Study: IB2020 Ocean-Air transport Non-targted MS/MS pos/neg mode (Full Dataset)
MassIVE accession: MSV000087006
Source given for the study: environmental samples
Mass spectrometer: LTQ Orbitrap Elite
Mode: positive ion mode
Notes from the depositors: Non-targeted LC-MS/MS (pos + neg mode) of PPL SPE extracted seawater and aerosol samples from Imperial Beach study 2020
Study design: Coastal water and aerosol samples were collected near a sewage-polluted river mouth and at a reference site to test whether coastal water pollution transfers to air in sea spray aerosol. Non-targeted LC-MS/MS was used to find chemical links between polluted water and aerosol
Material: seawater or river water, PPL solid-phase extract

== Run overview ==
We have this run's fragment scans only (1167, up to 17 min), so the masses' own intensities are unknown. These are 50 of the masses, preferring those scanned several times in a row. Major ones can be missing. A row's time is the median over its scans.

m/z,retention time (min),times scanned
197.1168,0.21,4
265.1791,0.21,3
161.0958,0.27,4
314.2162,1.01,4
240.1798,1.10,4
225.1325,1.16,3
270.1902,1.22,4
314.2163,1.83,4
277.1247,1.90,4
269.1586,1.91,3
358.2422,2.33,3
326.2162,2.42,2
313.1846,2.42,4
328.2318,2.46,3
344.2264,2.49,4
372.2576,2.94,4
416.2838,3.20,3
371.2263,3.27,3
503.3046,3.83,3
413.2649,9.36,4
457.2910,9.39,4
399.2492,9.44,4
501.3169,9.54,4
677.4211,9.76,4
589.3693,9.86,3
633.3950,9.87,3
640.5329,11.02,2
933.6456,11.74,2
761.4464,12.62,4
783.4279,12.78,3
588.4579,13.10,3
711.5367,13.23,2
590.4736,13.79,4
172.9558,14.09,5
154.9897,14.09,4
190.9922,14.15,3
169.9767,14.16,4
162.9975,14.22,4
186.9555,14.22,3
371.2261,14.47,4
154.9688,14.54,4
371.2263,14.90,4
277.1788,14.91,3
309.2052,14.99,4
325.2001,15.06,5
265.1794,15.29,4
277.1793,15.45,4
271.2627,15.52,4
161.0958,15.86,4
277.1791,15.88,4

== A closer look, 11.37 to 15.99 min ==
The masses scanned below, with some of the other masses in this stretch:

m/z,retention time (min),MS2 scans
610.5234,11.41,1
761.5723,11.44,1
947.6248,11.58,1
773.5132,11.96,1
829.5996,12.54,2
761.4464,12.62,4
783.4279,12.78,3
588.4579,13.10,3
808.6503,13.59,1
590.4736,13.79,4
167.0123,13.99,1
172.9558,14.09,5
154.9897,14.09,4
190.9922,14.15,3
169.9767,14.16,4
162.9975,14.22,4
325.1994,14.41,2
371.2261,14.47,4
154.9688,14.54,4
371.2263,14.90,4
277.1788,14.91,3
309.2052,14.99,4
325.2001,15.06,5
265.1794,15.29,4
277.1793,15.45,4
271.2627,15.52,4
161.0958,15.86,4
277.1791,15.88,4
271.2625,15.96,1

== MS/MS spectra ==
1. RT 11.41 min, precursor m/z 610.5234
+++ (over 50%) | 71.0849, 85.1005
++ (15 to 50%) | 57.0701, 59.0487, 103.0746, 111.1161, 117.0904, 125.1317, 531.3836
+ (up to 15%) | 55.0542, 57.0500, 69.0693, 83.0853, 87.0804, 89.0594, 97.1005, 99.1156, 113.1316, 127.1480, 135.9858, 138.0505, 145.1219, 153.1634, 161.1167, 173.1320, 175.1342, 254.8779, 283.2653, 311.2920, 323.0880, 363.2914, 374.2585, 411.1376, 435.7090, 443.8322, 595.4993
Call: C33H72NO8+; most likely C33H68O8 as [M+NH4]+. No structure assigned. Class: Organooxygen compounds.
Structure candidates for C33H68O8 [M+NH4]+, most likely first: CCCCCCCCCCCCCCCOCC(C)OCC(C)OCC(C)OCC(C)OCCOCCOCCO, p=20% | CCCCCCCCCCCCCCOCC(C)OCC(C)OCC(C)OCC(C)OCC(C)OCCOCCO, p=11% | something else, p=69%
Assigned peaks: 57.0701 C4H9+ | 59.0487 C3H7O+ | 69.0693 C5H9+ | 71.0849 C5H11+ | 83.0853 C6H11+ | 85.1005 C6H13+ | 87.0804 C5H11O+ | 97.1005 C7H13+ | 99.1156 C7H15+ | 103.0746 C5H11O2+ | 111.1161 C8H15+ | 113.1316 C8H17+ | 117.0904 C6H13O2+ | 125.1317 C9H17+ | 127.1480 C9H19+ | 145.1219 C8H17O2+ | 161.1167 C8H17O3+ | 173.1320 C13H17+ | 311.2920 C20H39O2+

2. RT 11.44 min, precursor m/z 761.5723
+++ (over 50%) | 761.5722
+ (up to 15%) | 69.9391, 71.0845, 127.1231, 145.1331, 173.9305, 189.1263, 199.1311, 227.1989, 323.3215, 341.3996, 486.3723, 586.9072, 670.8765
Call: Ion formula probably C45H78NO8+. The selected precursor is its M+1 isotope peak.

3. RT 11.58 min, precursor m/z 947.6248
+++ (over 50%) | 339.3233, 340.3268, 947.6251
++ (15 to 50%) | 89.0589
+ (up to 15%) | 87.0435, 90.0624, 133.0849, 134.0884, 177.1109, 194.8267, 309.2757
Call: Small ions: 133.0849 C6H13O3+, 89.0589 C4H9O2+.

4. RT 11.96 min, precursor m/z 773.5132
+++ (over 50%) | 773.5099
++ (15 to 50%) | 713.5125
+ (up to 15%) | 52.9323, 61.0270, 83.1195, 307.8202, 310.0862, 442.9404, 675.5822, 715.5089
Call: Ion formula probably C40H78KO11+. This ion alone may not settle the call.

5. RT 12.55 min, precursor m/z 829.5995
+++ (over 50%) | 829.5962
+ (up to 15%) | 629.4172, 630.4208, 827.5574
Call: C44H86NaO12+; most likely C44H86O12 as [M+Na]+. No structure assigned. Class: Glycerolipids. This ion alone may not settle the call.
Assigned peaks: 629.4172 C32H62NaO10+ | 829.5962 C44H86NaO12+ precursor

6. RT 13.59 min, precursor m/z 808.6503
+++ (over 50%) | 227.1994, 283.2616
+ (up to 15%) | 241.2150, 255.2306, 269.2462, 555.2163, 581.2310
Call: Likely CCCCCCCCCCCCCCCC(=O)OCCOCCOCCOCCOCCOCCOCCOCCOC(=O)CCCCCCCCCCC or a close isomer (C44H86O11, [M+NH4]+). Class: Glycerolipids.
Assigned peaks: 227.1994 C14H27O2+ | 241.2150 C15H29O2+ | 255.2306 C16H31O2+ | 269.2462 C17H33O2+ | 283.2616 C18H35O2+

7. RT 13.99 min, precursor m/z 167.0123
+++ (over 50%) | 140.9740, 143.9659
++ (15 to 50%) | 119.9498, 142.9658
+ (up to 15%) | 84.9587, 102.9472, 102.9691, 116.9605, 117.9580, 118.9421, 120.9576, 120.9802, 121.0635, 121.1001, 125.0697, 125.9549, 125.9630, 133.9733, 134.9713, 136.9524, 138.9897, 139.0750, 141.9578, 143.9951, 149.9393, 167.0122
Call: Reads as inorganic or metal-containing ion.

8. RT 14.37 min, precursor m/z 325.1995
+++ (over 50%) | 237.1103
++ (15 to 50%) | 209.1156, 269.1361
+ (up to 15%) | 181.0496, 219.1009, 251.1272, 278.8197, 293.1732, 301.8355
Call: C18H29O5+; most likely C18H28O5 as [M+H]+. No structure assigned.
Assigned peaks: 209.1156 C12H17O3+ | 237.1103 C13H17O4+ (C5H12O lost) | 269.1361 C14H21O5+ (C4H8 lost)

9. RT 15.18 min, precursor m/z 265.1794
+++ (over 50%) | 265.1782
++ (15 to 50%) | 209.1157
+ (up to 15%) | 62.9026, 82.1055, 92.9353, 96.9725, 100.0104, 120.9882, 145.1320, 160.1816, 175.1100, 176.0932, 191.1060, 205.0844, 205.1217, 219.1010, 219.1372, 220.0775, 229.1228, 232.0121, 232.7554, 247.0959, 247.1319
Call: Ion formula C16H25O3+; adduct and structure open. A better scan would help confirm this.
Assigned peaks: 175.1100 C12H15O+ (C4H10O2 lost) | 191.1060 C12H15O2+ (C4H10O lost) | 205.1217 C13H17O2+ (C3H8O lost) | 209.1157 C12H17O3+ (C4H8 lost) | 219.1372 C14H19O2+ (C2H6O lost) | 265.1782 C16H25O3+ precursor

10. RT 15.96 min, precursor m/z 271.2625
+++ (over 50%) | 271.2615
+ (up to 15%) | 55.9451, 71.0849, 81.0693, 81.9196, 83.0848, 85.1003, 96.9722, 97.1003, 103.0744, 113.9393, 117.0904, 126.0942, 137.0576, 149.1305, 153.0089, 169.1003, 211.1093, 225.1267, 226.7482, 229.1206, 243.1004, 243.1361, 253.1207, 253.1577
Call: C17H35O2+; most likely C17H34O2 as [M+H]+. No structure assigned.

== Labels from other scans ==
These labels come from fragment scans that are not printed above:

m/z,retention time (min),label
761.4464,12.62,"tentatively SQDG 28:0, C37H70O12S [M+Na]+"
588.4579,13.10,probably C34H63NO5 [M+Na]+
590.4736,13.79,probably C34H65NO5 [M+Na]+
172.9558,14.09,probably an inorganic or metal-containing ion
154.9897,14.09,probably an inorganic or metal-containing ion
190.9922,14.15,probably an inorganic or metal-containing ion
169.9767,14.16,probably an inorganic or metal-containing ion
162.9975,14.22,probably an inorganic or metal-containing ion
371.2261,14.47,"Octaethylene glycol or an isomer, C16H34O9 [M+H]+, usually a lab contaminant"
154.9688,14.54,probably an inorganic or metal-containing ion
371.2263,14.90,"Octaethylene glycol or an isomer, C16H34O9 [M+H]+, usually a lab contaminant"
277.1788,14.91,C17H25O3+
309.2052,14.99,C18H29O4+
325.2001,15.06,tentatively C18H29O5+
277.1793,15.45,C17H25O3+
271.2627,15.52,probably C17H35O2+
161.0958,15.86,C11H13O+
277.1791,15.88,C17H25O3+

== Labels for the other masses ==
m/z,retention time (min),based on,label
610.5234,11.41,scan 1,probably C33H68O8 [M+NH4]+
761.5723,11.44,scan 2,perhaps an isotope peak of C45H78NO8+
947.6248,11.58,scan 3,unknown
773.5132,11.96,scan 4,tentatively C40H78KO11+
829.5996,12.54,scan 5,probably C44H86O12 [M+Na]+
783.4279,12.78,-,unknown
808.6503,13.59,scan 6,"likely CCCCCCCCCCCCCCCC(=O)OCCOCCOCCOCCOCCOCCOCCOCCOC(=O)CCCCCCCCCCC or an isomer, C44H86O11 [M+NH4]+, usually a lab contaminant"
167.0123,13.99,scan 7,probably an inorganic or metal-containing ion
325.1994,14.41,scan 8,probably C18H28O5 [M+H]+
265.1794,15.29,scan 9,probably C16H25O3+
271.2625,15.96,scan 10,probably C17H34O2 [M+H]+